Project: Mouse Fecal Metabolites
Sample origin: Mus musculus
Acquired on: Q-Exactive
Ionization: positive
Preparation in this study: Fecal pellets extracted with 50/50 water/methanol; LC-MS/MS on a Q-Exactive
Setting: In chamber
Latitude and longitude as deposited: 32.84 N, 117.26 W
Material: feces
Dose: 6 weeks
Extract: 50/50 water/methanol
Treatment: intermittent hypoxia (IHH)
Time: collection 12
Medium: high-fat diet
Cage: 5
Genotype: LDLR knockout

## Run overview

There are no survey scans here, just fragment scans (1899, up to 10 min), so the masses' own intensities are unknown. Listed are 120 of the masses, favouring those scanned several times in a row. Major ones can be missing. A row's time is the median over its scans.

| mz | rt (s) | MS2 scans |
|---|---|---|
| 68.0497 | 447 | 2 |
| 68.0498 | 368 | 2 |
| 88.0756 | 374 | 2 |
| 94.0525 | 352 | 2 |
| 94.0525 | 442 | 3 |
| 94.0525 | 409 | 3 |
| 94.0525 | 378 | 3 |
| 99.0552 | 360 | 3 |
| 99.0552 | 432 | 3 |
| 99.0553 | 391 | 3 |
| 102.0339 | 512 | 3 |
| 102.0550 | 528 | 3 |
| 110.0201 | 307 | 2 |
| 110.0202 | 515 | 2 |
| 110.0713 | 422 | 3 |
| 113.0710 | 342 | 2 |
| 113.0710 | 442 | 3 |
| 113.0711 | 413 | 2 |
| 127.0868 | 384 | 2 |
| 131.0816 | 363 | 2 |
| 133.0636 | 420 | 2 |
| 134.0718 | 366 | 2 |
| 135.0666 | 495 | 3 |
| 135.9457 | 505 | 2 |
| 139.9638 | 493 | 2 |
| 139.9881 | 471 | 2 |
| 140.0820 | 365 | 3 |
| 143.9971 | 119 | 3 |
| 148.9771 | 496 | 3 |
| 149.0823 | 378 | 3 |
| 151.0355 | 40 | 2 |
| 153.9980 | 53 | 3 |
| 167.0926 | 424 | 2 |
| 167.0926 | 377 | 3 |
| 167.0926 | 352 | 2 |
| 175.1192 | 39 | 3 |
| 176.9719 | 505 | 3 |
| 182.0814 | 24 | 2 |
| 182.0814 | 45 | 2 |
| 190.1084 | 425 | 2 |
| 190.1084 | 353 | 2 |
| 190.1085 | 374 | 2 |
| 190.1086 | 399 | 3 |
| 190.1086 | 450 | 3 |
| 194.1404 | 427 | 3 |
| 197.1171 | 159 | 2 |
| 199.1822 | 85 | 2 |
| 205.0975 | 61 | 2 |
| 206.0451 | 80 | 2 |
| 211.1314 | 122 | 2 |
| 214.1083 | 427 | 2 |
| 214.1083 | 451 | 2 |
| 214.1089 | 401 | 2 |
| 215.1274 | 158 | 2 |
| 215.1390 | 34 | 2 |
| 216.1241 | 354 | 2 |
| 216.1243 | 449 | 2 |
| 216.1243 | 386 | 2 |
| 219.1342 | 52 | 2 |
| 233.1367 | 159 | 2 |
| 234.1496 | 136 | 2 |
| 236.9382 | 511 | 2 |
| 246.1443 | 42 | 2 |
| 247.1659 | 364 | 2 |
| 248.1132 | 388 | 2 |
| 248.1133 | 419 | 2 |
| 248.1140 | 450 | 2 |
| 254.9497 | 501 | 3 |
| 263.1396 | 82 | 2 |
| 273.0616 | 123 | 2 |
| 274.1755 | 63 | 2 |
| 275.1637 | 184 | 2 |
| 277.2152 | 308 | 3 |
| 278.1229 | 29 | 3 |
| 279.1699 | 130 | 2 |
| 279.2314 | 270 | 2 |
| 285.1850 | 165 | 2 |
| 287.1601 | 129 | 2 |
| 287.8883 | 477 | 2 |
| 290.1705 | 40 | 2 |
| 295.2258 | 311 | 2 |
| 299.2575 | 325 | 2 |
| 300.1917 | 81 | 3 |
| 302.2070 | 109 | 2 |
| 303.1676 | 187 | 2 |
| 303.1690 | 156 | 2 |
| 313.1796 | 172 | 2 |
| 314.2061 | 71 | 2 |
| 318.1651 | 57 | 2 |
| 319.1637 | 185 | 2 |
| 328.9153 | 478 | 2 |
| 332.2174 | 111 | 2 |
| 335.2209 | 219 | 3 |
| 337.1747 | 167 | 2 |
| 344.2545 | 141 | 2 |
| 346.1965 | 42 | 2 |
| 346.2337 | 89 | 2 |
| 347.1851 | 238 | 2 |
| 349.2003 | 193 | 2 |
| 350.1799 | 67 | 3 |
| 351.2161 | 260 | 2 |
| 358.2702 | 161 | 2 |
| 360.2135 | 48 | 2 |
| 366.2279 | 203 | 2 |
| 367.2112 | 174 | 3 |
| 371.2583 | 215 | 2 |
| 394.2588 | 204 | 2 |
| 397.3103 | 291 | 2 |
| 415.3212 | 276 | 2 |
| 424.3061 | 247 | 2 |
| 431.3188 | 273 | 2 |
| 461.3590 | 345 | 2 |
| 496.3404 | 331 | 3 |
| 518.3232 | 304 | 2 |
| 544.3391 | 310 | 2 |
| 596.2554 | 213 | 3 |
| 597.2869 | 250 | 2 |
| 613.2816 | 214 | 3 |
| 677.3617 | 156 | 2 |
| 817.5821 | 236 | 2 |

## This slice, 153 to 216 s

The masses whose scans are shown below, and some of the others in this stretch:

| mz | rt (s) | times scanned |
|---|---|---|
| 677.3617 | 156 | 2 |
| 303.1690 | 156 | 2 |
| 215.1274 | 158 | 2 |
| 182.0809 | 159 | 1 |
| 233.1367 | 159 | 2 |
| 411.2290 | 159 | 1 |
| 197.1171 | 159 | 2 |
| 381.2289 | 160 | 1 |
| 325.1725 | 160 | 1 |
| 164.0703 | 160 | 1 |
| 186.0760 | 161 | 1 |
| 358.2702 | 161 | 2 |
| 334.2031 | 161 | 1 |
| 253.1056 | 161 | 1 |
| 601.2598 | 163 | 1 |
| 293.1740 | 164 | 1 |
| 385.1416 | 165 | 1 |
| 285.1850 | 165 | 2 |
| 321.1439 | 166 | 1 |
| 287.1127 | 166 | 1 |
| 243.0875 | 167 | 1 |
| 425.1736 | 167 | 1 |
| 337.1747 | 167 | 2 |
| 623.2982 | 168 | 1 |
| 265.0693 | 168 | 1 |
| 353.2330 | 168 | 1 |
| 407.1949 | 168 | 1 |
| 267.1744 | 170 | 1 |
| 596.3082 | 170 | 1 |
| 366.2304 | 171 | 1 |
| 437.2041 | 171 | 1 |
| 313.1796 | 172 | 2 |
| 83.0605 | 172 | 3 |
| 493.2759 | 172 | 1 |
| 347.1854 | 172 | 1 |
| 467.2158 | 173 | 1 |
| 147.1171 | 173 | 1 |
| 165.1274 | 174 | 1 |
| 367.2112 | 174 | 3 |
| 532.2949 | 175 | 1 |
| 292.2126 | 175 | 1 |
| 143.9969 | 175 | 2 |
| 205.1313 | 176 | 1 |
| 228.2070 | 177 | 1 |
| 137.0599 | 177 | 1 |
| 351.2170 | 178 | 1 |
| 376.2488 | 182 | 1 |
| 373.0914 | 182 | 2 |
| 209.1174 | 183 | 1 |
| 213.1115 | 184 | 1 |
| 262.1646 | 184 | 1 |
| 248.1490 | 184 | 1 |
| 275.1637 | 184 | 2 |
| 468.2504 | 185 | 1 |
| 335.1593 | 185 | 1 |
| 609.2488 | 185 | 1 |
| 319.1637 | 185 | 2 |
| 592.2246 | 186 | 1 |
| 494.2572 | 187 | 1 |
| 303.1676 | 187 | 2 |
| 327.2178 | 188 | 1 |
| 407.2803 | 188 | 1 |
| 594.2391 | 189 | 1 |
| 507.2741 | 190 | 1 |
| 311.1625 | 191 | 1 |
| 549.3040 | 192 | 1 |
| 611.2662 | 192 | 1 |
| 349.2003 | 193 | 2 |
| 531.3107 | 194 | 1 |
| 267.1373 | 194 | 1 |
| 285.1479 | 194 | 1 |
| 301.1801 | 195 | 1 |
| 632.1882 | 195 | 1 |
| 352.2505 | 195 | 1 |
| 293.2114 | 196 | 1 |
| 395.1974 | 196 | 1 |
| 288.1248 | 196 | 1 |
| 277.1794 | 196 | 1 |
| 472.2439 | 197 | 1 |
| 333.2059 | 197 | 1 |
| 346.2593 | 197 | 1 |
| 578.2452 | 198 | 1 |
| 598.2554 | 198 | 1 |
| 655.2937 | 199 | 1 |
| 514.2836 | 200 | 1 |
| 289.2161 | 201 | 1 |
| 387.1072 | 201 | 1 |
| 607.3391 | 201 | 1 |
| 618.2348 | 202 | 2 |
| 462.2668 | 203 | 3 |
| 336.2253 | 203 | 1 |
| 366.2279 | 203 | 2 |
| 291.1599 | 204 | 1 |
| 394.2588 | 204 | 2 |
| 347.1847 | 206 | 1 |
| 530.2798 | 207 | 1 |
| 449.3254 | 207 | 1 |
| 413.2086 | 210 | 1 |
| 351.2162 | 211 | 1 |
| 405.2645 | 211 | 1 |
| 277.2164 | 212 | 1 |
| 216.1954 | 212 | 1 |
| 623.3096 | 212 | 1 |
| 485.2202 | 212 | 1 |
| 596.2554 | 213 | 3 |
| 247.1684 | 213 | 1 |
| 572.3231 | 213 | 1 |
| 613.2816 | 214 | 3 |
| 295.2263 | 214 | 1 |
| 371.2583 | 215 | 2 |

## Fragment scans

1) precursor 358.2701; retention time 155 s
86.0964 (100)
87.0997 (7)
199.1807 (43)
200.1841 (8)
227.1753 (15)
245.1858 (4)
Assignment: Ion C18H36N3O4+, likely [M+H]+ of C18H35N3O4; structure open.
Chance of each structure for C18H35N3O4 [M+H]+: Leu-leu-leu, CC(C)CC(N)C(=O)NC(CC(C)C)C(=O)NC(CC(C)C)C(=O)O 15%; Ile-Ile-Ile, CCC(C)C(N)C(=O)NC(C(=O)NC(C(=O)O)C(C)CC)C(C)CC 4%; other 81%
Peaks: 86.0964 = C5H12N+; 199.1807 = C11H23N2O+; 227.1753 = C12H23N2O2+; 245.1858 = C12H25N2O3+

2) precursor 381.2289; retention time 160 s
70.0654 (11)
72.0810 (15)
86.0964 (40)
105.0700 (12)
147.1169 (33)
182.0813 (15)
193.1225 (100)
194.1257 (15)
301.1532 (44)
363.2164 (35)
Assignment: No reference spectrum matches. Formula: undetermined. Low-mass fragments fit 147.1169 C11H15+, 105.0700 C8H9+, 86.0964 C5H12N+, 72.0810 C4H10N+, 70.0654 C4H8N+. Possible markers: 86.0964 (leucine or isoleucine immonium).

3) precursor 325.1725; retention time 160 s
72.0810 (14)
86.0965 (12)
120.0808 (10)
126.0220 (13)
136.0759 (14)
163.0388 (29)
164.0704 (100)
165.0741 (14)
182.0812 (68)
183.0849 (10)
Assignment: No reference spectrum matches. Formula: undetermined. Low-mass fragments fit 120.0808 C8H10N+, 86.0965 C5H12N+, 72.0810 C4H10N+.

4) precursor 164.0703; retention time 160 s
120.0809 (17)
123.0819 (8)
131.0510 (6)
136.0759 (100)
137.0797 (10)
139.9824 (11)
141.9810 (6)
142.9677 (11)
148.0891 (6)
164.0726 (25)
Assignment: [M+H-H2O]+ of C9H11NO3; a weak lead is Tyrosine, NC(Cc1ccc(O)cc1)C(=O)O or something close to it.
Chance of each structure for C9H11NO3 [M+H-H2O]+: Tyrosine, NC(Cc1ccc(O)cc1)C(=O)O 7%; 3-Hydroxyphenylalanine, NC(Cc1cccc(O)c1)C(=O)O 3%; other 90%
Peaks: 120.0809 = C8H10N+ loss of CO2; 136.0759 = C8H10NO+ loss of CO; 164.0726 = C9H10NO2+ precursor

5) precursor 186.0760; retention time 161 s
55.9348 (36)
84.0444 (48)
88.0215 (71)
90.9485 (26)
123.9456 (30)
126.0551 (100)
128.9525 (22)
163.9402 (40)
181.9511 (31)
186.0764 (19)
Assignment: Ion formula C8H12NO4+; adduct and structure open. Some main peaks are unassigned, so the spectrum may be mixed.

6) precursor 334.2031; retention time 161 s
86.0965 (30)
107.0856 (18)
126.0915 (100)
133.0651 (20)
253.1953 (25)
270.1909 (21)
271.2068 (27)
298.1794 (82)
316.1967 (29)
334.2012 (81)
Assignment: Tentative composition C19H28NO4+. A better scan would help confirm this.
Peaks: 86.0965 = C5H12N+; 107.0856 = C8H11+; 126.0915 = C7H12NO+; 133.0651 = C9H9O+; 298.1794 = C19H24NO2+ loss of 2 H2O; 334.2012 = C19H28NO4+ precursor

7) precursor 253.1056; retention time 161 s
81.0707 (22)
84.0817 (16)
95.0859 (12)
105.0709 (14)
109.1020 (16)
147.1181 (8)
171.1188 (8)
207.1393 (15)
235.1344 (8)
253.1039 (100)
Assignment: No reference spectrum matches. Formula: undetermined. Low-mass fragments fit 109.1020 C8H13+, 95.0859 C7H11+, 84.0817 C5H10N+, 81.0707 C6H9+. Possible markers: 84.0817 (lysine or pipecolate immonium).

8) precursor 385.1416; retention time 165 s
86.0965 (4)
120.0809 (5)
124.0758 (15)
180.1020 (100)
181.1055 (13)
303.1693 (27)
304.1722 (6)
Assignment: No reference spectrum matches. Candidate ion formulas, none certain: C17H25N2O6S+ 0.15.

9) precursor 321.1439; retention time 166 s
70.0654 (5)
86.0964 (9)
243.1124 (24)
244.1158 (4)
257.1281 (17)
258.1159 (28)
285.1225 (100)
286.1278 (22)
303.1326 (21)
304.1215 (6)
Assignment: Ion C16H21N2O5+, likely [M+H]+ of C16H20N2O5; structure open.
Peaks: 70.0654 = C4H8N+; 86.0964 = C5H12N+; 243.1124 = C14H15N2O2+ loss of C2H6O3; 257.1281 = C15H17N2O2+ loss of CH2O2 + H2O; 285.1225 = C16H17N2O3+ loss of 2 H2O; 303.1326 = C16H19N2O4+ loss of H2O

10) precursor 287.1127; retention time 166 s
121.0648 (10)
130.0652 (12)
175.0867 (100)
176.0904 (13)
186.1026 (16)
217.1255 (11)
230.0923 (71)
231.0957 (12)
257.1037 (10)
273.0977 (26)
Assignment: Tentative composition C14H15N4O3+.
Peaks: 121.0648 = C8H9O+; 130.0652 = C9H8N+; 175.0867 = C10H11N2O+; 186.1026 = C11H12N3+; 230.0923 = C12H12N3O2+ loss of C2H3NO; 257.1037 = C13H13N4O2+ loss of CH2O; 273.0977 = C13H13N4O3+ loss of CH2

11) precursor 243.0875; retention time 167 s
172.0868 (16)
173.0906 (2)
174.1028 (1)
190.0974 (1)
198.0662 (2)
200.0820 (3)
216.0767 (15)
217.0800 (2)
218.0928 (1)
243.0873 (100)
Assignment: Level 2: lumichrome | C12H10N4O2 | [M+H]+ | Cc1cc2nc3[nH]c(=O)[nH]c(=O)c3nc2cc1C. Belongs to Organoheterocyclic compounds / Pteridines and derivatives.
Peaks: 172.0868 = C10H10N3+ loss of C2HNO2; 198.0662 = C11H8N3O+ loss of CH3NO; 200.0820 = C11H10N3O+ loss of HNCO; 216.0767 = C11H10N3O2+ loss of HCN; 243.0873 = C12H11N4O2+ precursor

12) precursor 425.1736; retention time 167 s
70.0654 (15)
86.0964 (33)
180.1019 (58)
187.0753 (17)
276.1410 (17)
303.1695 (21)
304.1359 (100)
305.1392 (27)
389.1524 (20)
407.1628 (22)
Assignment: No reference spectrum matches. Candidate ion formulas, none certain: C20H29N2O6S+ 0.45. Losses from the precursor: H2O to 407.1628, 2 H2O to 389.1524. Low-mass fragments fit 86.0964 C5H12N+, 70.0654 C4H8N+. Possible markers: 86.0964 (leucine or isoleucine immonium), 70.0654 (proline immonium).

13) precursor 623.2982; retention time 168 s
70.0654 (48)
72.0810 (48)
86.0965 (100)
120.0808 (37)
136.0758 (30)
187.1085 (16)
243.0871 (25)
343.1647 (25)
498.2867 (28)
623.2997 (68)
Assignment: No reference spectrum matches. Formula: undetermined. Low-mass fragments fit 120.0808 C8H10N+, 86.0965 C5H12N+, 72.0810 C4H10N+, 70.0654 C4H8N+. Possible markers: 120.0808 (phenylalanine immonium), 86.0965 (leucine or isoleucine immonium), 70.0654 (proline immonium).

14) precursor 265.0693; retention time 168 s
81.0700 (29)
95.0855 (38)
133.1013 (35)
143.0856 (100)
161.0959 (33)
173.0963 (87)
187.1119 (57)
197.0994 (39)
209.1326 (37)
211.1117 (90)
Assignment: Comes out with scan 11, and the two masses fit one molecule, C12H10N4O2, as [M+H]+ there and [M+Na]+ here. Going by this scan only: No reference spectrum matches. Formula: undetermined. Low-mass fragments fit 95.0855 C7H11+, 81.0700 C6H9+.

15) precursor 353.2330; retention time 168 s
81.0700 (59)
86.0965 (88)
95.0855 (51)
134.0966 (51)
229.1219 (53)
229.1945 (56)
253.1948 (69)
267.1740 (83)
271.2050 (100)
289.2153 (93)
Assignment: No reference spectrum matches. Candidate ion formulas, none certain: C21H29N4O+ 0.42. Low-mass fragments fit 134.0966 C9H12N+, 95.0855 C7H11+, 86.0965 C5H12N+, 81.0700 C6H9+. Possible markers: 86.0965 (leucine or isoleucine immonium).

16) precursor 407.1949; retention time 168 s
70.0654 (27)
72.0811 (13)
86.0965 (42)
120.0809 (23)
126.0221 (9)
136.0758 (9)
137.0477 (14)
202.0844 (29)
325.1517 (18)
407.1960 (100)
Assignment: Tentative composition C22H28N2NaO4+. This ion alone may not settle the call.
Peaks: 70.0654 = C4H8N+; 72.0811 = C4H10N+; 86.0965 = C5H12N+; 120.0809 = C8H10N+; 136.0758 = C8H10NO+; 137.0477 = C7H7NO2+•; 202.0844 = C10H13NNaO2+; 325.1517 = C17H22N2NaO3+ loss of C5H6O; 407.1960 = C22H28N2NaO4+ precursor

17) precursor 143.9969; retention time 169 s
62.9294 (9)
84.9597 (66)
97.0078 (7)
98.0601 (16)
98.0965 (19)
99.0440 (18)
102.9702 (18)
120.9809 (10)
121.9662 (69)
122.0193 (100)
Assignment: Likely inorganic or metal-containing ion. A better scan would help confirm this.

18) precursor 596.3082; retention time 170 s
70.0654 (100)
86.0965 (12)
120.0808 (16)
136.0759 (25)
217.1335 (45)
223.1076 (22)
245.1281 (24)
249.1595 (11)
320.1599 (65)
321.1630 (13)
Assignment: Ion formula C31H42N5O7+; adduct and structure open. Class: Polypeptides.
Peaks: 70.0654 = C4H8N+; 86.0965 = C5H12N+; 120.0808 = C8H10N+; 136.0759 = C8H10NO+; 217.1335 = C13H17N2O+; 223.1076 = C11H15N2O3+; 245.1281 = C14H17N2O2+; 249.1595 = C14H21N2O2+; 320.1599 = C16H22N3O4+

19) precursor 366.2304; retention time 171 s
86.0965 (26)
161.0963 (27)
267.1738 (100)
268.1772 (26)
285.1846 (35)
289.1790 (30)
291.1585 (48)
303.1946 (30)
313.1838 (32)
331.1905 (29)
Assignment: Tentative composition C20H32NO5+. This ion alone may not settle the call.
Peaks: 161.0963 = C11H13O+; 267.1738 = C19H23O+; 285.1846 = C19H25O2+; 289.1790 = C18H25O3+ loss of C2H7NO2; 291.1585 = C17H23O4+ loss of C3H9NO; 303.1946 = C19H27O3+ loss of CH5NO2; 331.1905 = C20H27O4+ loss of H2O + NH3

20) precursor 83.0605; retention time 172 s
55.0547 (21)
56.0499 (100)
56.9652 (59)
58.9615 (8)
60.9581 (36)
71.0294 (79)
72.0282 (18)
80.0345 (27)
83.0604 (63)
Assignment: Ion formula C4H7N2+; adduct and structure open. A better scan would help confirm this. Some main peaks are unassigned, so the spectrum may be mixed.

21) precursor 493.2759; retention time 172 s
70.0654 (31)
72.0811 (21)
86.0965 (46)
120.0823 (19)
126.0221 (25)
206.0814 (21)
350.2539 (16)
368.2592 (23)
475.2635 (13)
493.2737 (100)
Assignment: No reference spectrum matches. Formula: undetermined. Losses from the precursor: H2O to 475.2635. Low-mass fragments fit 86.0965 C5H12N+, 72.0811 C4H10N+, 70.0654 C4H8N+. Possible markers: 86.0965 (leucine or isoleucine immonium), 70.0654 (proline immonium).

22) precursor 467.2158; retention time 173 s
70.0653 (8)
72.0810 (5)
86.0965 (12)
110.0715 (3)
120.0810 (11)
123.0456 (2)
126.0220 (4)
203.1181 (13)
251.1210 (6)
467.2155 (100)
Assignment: Tentatively JBIR-94, COc1cc(CCC(=O)NCCCCNC(=O)CCc2ccc(O)c(OC)c2)ccc1O (C24H32N2O6, [M+Na]+). This ion alone may not settle the call.
Peaks: 70.0653 = C4H8N+; 72.0810 = C4H10N+; 86.0965 = C5H12N+; 120.0810 = C8H10N+; 203.1181 = C12H15N2O+; 467.2155 = C24H32N2NaO6+ precursor

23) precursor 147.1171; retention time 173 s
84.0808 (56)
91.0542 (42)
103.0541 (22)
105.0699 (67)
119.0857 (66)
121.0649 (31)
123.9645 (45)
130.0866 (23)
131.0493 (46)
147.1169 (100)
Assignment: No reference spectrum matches. Formula: undetermined. Losses from the precursor: C2H4 to 119.0857, C3H6 to 105.0699, C4H8 to 91.0542. Low-mass fragments fit 119.0857 C9H11+, 105.0699 C8H9+, 103.0541 C8H7+, 91.0542 C7H7+. Possible markers: 91.0542 (benzyl or tropylium).

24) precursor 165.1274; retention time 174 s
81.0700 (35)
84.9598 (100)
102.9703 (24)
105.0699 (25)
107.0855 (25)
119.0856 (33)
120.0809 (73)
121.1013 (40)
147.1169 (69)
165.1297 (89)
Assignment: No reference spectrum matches. Formula: undetermined. Losses from the precursor: H2O to 147.1169, C2H6O to 119.0856. Low-mass fragments fit 147.1169 C11H15+, 121.1013 C9H13+, 120.0809 C8H10N+, 119.0856 C9H11+, 107.0855 C8H11+, 105.0699 C8H9+, 81.0700 C6H9+. Possible markers: 120.0809 (phenylalanine immonium).

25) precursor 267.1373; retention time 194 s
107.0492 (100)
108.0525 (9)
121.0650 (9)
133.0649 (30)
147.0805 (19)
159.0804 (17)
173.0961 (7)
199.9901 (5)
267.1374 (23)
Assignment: Ion C18H19O2+, likely [M+H]+ of C18H18O2; structure open.
Chance of each structure for C18H18O2 [M+H]+: 4b,5,6,10b,11,12-hexahydrochrysene-2,8-diol, Oc1ccc2c(c1)CCC1c3ccc(O)cc3CCC21 8%; Oc1ccc2c(c1)CCC1(C2)Cc2ccc(O)cc2C1 5%; Oc1ccc2c(c1)CC1(CC2)Cc2ccc(O)cc2C1 4%; other 83%
Peaks: 107.0492 = C7H7O+; 121.0650 = C8H9O+; 133.0649 = C9H9O+; 147.0805 = C10H11O+; 159.0804 = C11H11O+; 173.0961 = C12H13O+ loss of C6H6O; 267.1374 = C18H19O2+ precursor

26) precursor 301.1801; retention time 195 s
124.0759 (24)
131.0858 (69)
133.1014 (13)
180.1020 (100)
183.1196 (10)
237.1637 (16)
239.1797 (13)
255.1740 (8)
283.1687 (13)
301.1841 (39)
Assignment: Ion formula C19H25O3+; adduct and structure open.
Peaks: 131.0858 = C10H11+; 133.1014 = C10H13+; 237.1637 = C18H21+ loss of CH2O2 + H2O; 239.1797 = C18H23+ loss of CH2O3; 255.1740 = C18H23O+ loss of CH2O2; 283.1687 = C19H23O2+ loss of H2O

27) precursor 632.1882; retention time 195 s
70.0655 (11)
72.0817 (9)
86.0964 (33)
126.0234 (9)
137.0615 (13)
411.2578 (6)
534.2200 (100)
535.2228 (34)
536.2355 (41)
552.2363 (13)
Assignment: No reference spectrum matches. Formula: undetermined. Low-mass fragments fit 86.0964 C5H12N+, 72.0817 C4H10N+, 70.0655 C4H8N+.

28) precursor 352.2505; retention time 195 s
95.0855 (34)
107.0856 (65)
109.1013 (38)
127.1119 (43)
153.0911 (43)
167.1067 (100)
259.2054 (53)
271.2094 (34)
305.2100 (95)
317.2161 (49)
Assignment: Ion C20H34NO4+, likely [M+NH4]+ of C20H30O4; structure open. A better scan would help confirm this.
Chance of each structure for C20H30O4 [M+NH4]+: 9,13-Epidioxy-8(14)-abieten-18-oic acid, CC(C)C12C=C3CCC4C(C)(C(=O)O)CCCC4(C)C3(CC1)OO2 11%; other 89%
Peaks: 95.0855 = C7H11+; 107.0856 = C8H11+; 109.1013 = C8H13+; 127.1119 = C8H15O+; 153.0911 = C9H13O2+; 167.1067 = C10H15O2+; 259.2054 = C18H27O+ loss of C2H7NO3; 305.2100 = C19H29O3+ loss of CH5NO

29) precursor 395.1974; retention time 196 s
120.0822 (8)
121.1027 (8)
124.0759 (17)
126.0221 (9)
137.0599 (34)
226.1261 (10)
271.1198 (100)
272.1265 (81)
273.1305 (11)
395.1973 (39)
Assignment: Tentative composition C23H27N2O4+.
Peaks: 124.0759 = C7H10NO+; 137.0599 = C8H9O2+; 271.1198 = C16H17NO3+•; 272.1265 = C16H18NO3+; 395.1973 = C23H27N2O4+ precursor

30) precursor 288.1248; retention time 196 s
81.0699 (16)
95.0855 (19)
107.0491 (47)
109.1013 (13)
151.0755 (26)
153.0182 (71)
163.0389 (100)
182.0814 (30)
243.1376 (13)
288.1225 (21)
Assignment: Tentative composition C16H18NO4+.
Peaks: 81.0699 = C6H9+; 95.0855 = C7H11+; 107.0491 = C7H7O+; 109.1013 = C8H13+; 151.0755 = C9H11O2+; 153.0182 = C7H5O4+; 163.0389 = C9H7O3+; 182.0814 = C9H12NO3+; 288.1225 = C16H18NO4+ precursor

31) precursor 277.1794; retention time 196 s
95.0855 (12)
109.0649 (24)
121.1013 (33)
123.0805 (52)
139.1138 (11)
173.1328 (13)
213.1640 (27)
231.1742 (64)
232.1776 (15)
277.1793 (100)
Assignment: Tentatively 13-Keto-8(14)-Podocarpen-18-oic acid, CC1(C(=O)O)CCCC2(C)C3CCC(=O)C=C3CCC12 (C17H24O3, [M+H]+).
Chance of each structure for C17H24O3 [M+H]+: 13-Keto-8(14)-Podocarpen-18-oic acid, CC1(C(=O)O)CCCC2(C)C3CCC(=O)C=C3CCC12 61%; CC1(C(=O)O)CCC2C(CCC3=CC(=O)CCC32C)C1 4%; CC(C)=C1CC(C)(C(=O)O)C23CCCC12CC(=O)CC3 3%; other 32%
Peaks: 95.0855 = C7H11+; 109.0649 = C7H9O+; 121.1013 = C9H13+; 123.0805 = C8H11O+; 173.1328 = C13H17+; 213.1640 = C16H21+ loss of CH2O2 + H2O; 231.1742 = C16H23O+ loss of CH2O2; 277.1793 = C17H25O3+ precursor

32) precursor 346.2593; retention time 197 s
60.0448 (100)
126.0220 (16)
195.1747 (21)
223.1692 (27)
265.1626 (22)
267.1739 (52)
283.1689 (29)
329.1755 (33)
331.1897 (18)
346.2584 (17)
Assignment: Ion formula C18H36NO5+; adduct and structure open. A better scan would help confirm this. Some main peaks are unassigned, so the spectrum may be mixed.

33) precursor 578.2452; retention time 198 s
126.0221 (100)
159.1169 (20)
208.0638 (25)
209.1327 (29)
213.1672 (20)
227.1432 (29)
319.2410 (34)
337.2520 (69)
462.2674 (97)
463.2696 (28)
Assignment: [M+H-H2O]+ of C26H45NO10S2; a weak lead is 3-Sulfocholyltaurine, CC(CCC(=O)NCCS(=O)(=O)O)C1CCC2C3C(O)CC4CC(OS(=O)(=O)O)CCC4(C)C3CC(O)C12C or something close to it. Class: Steroids and steroid derivatives.
Chance of each structure: 3-Sulfocholyltaurine, CC(CCC(=O)NCCS(=O)(=O)O)C1CCC2C3C(O)CC4CC(OS(=O)(=O)O)CCC4(C)C3CC(O)C12C as [M+H-H2O]+ 20%; CC(CCC(=O)NCCS(=O)(=O)O)C1CCC2C3C(OS(=O)(=O)O)CC4CC(O)CCC4(C)C3CC(O)C12C as [M+H-H2O]+ 7%; CC(CCC(=O)NCCS(=O)(=O)O)C1CCC2C3C(O)C=C4CC(OS(=O)(=O)O)CCC4(C)C3CCC12C as [M+H]+ 6%; other 67%
Peaks: 126.0221 = C2H8NO3S+; 159.1169 = C12H15+; 208.0638 = C7H14NO4S+; 209.1327 = C16H17+; 213.1672 = C13H25S+; 227.1432 = C16H19O+; 319.2410 = C24H31+; 337.2520 = C24H33O+; 462.2674 = C22H40NO9+

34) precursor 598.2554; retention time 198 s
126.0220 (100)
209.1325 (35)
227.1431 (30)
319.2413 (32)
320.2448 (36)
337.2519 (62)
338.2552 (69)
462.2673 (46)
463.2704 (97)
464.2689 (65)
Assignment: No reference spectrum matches. Formula: undetermined.

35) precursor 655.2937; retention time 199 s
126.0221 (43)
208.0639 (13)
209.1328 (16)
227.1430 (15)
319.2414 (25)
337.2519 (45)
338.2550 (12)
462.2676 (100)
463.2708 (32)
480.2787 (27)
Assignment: Ion C28H51N2O11S2+, likely [M+NH4]+ of C28H47NO11S2; structure open. Class: Steroids and steroid derivatives.
Peaks: 126.0221 = C2H8NO3S+; 208.0639 = C7H14NO4S+; 227.1430 = C16H19O+

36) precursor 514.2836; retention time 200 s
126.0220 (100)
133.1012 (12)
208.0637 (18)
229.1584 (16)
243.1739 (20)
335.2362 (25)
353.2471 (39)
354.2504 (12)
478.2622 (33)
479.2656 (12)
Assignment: Likely CC(CCC(=O)NCCS(=O)(=O)O)C1CCC2C3C(O)CC4CC(=O)CCC4(C)C3CC(O)C12C or a close isomer (C26H43NO7S, [M+H]+). Class: Steroids and steroid derivatives.
Peaks: 126.0220 = C2H8NO3S+; 133.1012 = C10H13+; 208.0637 = C7H14NO4S+; 229.1584 = C16H21O+; 243.1739 = C17H23O+; 335.2362 = C24H31O+; 353.2471 = C24H33O2+; 478.2622 = C26H40NO5S+ loss of 2 H2O

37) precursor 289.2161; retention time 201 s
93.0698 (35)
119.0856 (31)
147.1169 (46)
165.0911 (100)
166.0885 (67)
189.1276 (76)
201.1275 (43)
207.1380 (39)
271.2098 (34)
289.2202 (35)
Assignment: Ion formula C19H29O2+; adduct and structure open. A better scan would help confirm this.
Peaks: 93.0698 = C7H9+; 119.0856 = C9H11+; 147.1169 = C11H15+; 165.0911 = C10H13O2+; 189.1276 = C13H17O+; 201.1275 = C14H17O+ loss of C5H12O; 207.1380 = C13H19O2+ loss of C6H10

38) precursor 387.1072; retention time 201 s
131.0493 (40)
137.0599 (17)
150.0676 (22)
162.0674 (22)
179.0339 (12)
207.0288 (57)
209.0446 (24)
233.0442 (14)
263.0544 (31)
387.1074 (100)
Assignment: Level 3: C20H18O8 | [M+H]+ | Cleomiscosin A or isomer | COc1cc(C2Oc3c(OC)cc4ccc(=O)oc4c3OC2CO)ccc1O. (Coumarinolignans).
Peaks: 131.0493 = C9H7O+; 137.0599 = C8H9O2+; 150.0676 = C9H10O2+•; 162.0674 = C10H10O2+•; 179.0339 = C9H7O4+; 207.0288 = C10H7O5+; 209.0446 = C10H9O5+; 233.0442 = C12H9O5+; 263.0544 = C13H11O6+; 387.1074 = C20H19O8+ precursor

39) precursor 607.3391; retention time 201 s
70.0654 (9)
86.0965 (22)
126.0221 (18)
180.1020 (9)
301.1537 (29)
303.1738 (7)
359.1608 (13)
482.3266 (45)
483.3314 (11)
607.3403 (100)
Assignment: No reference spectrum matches. Candidate ion formulas, none certain: C35H47N2O7+ 0.16; C32H51N2O7S+ 0.08. Low-mass fragments fit 86.0965 C5H12N+, 70.0654 C4H8N+. Possible markers: 70.0654 (proline immonium).

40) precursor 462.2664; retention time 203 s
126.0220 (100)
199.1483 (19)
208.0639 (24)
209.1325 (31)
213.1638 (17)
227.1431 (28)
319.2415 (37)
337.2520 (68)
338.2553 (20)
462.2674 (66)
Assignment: Tentative composition C26H40NO4S+.
Peaks: 126.0220 = C2H8NO3S+; 199.1483 = C15H19+; 208.0639 = C7H14NO4S+; 209.1325 = C16H17+; 213.1638 = C16H21+; 227.1431 = C16H19O+; 319.2415 = C24H31+; 337.2520 = C24H33O+; 462.2674 = C26H40NO4S+ precursor

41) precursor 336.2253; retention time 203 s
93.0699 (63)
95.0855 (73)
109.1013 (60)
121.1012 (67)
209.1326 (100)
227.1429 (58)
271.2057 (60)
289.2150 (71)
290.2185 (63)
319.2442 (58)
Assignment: Ion formula C20H31O4+; adduct and structure open. The selected precursor is its M+1 isotope peak.

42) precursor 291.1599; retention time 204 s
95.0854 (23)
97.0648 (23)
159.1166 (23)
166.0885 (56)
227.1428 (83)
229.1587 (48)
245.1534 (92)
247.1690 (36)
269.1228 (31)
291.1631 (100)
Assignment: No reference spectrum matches. Formula: undetermined. Losses from the precursor: CO2 to 247.1690, CH2O2 to 245.1534, CH2O2 + H2O to 227.1428, C5H8O4 to 159.1166. Low-mass fragments fit 159.1166 C12H15+, 95.0854 C7H11+.

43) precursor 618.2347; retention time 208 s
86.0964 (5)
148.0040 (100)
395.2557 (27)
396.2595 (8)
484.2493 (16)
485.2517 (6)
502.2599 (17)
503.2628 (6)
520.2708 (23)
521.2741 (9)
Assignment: [M+Na]+ of C26H45NO10S2; a weak lead is 3-Sulfocholyltaurine, CC(CCC(=O)NCCS(=O)(=O)O)C1CCC2C3C(O)CC4CC(OS(=O)(=O)O)CCC4(C)C3CC(O)C12C or something close to it. Class: Steroids and steroid derivatives.
Chance of each structure for C26H45NO10S2 [M+Na]+: 3-Sulfocholyltaurine, CC(CCC(=O)NCCS(=O)(=O)O)C1CCC2C3C(O)CC4CC(OS(=O)(=O)O)CCC4(C)C3CC(O)C12C 14%; CC(CCC(=O)NCCS(=O)(=O)O)C1CCC2C3C(OS(=O)(=O)O)CC4CC(O)CCC4(C)C3CC(O)C12C 9%; CC(CCC(=O)NCCS(=O)(=O)O)C1CCC2C3C(OS(=O)(=O)O)C(O)C4CC(O)CCC4(C)C3CCC12C 7%; other 70%
Peaks: 86.0964 = C5H12N+; 520.2708 = C26H43NNaO6S+ loss of H2O4S

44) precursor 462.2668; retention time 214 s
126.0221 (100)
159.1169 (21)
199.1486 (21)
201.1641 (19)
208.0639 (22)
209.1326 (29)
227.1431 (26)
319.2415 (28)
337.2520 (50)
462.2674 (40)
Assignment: Tentative composition C26H40NO4S+.
Peaks: 126.0221 = C2H8NO3S+; 159.1169 = C12H15+; 199.1486 = C15H19+; 201.1641 = C15H21+; 208.0639 = C7H14NO4S+; 209.1326 = C16H17+; 227.1431 = C16H19O+; 319.2415 = C24H31+; 337.2520 = C24H33O+; 462.2674 = C26H40NO4S+ precursor

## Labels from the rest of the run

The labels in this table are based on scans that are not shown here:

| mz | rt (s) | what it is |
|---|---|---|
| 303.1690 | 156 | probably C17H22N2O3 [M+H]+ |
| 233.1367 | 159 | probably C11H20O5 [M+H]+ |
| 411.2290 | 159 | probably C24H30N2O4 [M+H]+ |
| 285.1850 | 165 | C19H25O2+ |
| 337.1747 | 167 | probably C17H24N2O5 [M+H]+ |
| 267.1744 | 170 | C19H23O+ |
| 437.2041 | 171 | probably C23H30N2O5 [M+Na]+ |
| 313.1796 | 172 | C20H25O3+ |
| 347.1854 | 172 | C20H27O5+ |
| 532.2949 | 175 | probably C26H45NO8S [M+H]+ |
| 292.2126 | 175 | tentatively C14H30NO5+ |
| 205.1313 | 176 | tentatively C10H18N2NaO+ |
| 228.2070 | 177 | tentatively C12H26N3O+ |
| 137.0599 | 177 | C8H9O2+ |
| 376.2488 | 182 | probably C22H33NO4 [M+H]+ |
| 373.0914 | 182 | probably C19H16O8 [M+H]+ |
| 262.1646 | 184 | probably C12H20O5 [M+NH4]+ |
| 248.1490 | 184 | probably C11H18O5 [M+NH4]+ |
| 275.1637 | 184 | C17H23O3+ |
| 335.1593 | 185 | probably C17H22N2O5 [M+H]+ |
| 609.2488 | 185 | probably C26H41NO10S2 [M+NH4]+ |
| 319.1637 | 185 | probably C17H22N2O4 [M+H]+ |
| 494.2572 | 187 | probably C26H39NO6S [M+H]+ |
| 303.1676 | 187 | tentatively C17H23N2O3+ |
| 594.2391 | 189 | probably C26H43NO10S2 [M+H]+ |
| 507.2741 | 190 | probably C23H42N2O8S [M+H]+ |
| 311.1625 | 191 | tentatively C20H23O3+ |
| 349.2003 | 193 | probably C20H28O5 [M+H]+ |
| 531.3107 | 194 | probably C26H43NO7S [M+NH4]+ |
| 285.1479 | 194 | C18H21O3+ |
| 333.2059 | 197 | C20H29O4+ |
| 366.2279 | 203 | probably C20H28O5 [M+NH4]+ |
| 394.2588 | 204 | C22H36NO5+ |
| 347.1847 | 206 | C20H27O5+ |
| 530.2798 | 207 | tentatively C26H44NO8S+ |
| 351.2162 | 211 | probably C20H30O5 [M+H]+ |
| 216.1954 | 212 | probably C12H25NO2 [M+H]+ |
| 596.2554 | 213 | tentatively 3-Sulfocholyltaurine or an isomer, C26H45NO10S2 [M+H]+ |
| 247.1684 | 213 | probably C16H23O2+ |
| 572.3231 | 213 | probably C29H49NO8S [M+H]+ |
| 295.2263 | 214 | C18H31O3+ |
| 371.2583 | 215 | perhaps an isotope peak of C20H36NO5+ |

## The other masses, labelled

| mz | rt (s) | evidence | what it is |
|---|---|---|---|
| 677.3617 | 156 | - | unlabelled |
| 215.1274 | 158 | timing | probably [M+H-H2O]+ of the molecule that gives 233.1367 (C11H20O5) |
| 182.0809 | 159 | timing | probably [M+H]+ of the molecule that gives 164.0703 (tentatively Tyrosine or an isomer) |
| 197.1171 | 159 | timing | probably [M+H-2H2O]+ of the molecule that gives 233.1367 (C11H20O5) |
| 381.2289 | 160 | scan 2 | unlabelled |
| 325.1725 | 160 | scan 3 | unlabelled |
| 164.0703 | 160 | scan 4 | tentatively Tyrosine or an isomer, C9H11NO3 [M+H-H2O]+ |
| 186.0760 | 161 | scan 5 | probably C8H12NO4+ (the spectrum may be mixed) |
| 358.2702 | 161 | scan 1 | probably C18H35N3O4 [M+H]+ |
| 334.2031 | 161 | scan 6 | tentatively C19H28NO4+ |
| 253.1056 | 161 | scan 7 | unlabelled |
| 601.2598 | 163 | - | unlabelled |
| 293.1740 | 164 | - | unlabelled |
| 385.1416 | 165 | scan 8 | unlabelled |
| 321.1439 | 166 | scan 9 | probably C16H20N2O5 [M+H]+ |
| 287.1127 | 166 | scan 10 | tentatively C14H15N4O3+ |
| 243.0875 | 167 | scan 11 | putatively lumichrome, C12H10N4O2 [M+H]+ |
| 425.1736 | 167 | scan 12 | unlabelled |
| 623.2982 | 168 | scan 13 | unlabelled |
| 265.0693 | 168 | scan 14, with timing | probably [M+Na]+ of the molecule that gives 243.0875 (putatively lumichrome) |
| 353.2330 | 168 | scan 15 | unlabelled |
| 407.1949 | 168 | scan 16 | tentatively C22H28N2NaO4+ |
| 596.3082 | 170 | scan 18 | C31H42N5O7+ |
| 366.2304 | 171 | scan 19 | tentatively C20H32NO5+ |
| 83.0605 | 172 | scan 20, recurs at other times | probably C4H7N2+ (the spectrum may be mixed) (perhaps background, or a peak's tail) |
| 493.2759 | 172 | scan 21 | unlabelled |
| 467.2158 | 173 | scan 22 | tentatively JBIR-94, C24H32N2O6 [M+Na]+ |
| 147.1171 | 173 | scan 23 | unlabelled |
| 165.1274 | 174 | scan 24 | unlabelled |
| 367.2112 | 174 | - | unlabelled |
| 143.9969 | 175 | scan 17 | probably an inorganic or metal-containing ion |
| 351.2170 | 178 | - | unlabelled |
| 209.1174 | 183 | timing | probably [M+H-2H2O]+ of the molecule that gives 262.1646 (C12H20O5) |
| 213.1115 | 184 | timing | probably [M+H-H2O]+ of the molecule that gives 248.1490 (C11H18O5) |
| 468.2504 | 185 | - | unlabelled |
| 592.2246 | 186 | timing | probably [M+H]+ of the molecule that gives 609.2488 (C26H41NO10S2) |
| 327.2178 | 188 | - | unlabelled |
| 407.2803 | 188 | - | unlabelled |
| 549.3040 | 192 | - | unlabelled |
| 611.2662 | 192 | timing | probably [M+NH4]+ of the molecule that gives 594.2391 (C26H43NO10S2) |
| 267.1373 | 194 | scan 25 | probably C18H18O2 [M+H]+ |
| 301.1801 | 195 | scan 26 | C19H25O3+ |
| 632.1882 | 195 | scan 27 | unlabelled |
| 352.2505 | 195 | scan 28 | probably C20H30O4 [M+NH4]+ |
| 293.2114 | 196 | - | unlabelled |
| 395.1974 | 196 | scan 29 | tentatively C23H27N2O4+ |
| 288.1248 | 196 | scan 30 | tentatively C16H18NO4+ |
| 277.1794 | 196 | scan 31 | tentatively 13-Keto-8(14)-Podocarpen-18-oic acid, C17H24O3 [M+H]+ |
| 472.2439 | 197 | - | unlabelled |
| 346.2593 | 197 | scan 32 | probably C18H36NO5+ (the spectrum may be mixed) |
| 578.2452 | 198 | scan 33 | tentatively 3-Sulfocholyltaurine or an isomer, C26H45NO10S2 [M+H-H2O]+ |
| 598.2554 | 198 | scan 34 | unlabelled |
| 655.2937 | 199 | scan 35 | probably C28H47NO11S2 [M+NH4]+ |
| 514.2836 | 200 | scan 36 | likely CC(CCC(=O)NCCS(=O)(=O)O)C1CCC2C3C(O)CC4CC(=O)CCC4(C)C3CC(O)C12C or an isomer, C26H43NO7S [M+H]+ |
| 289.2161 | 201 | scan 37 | probably C19H29O2+ |
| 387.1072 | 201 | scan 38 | tentatively Cleomiscosin A or an isomer, C20H18O8 [M+H]+ |
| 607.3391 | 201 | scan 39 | unlabelled |
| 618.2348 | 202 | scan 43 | tentatively 3-Sulfocholyltaurine or an isomer, C26H45NO10S2 [M+Na]+ |
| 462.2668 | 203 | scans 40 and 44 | tentatively C26H40NO4S+ |
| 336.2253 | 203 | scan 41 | perhaps an isotope peak of C20H31O4+ |
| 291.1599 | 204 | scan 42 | unlabelled |
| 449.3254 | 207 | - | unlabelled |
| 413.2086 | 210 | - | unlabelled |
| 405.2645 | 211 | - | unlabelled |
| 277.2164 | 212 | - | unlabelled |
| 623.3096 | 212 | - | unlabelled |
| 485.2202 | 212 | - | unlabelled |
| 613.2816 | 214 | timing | probably [M+NH4]+ of the molecule that gives 596.2554 (tentatively 3-Sulfocholyltaurine or an isomer) |

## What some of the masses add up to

- At 159 s, 3 masses probably come from one molecule, C11H20O5: 233.1367 [M+H]+, 215.1274 [M+H-H2O]+ and 197.1171 [M+H-2H2O]+.
- At 160 s, 2 masses probably come from one molecule, tentatively Tyrosine or an isomer (C9H11NO3): 164.0703 [M+H-H2O]+ and 182.0809 [M+H]+.
- At 167 s, 2 masses probably come from one molecule, putatively lumichrome (C12H10N4O2): 243.0875 [M+H]+ and 265.0693 [M+Na]+.
- At 184 s, 2 masses probably come from one molecule, C12H20O5: 262.1646 [M+NH4]+ and 209.1174 [M+H-2H2O]+.
- At 184 s, 2 masses probably come from one molecule, C11H18O5: 248.1490 [M+NH4]+ and 213.1115 [M+H-H2O]+.
- At 185 s, 2 masses probably come from one molecule, C26H41NO10S2: 609.2488 [M+NH4]+ and 592.2246 [M+H]+.
- At 189 s, 2 masses probably come from one molecule, C26H43NO10S2: 594.2391 [M+H]+ and 611.2662 [M+NH4]+.
- At 213 s, 2 masses probably come from one molecule, tentatively 3-Sulfocholyltaurine or an isomer (C26H45NO10S2): 596.2554 [M+H]+ and 613.2816 [M+NH4]+.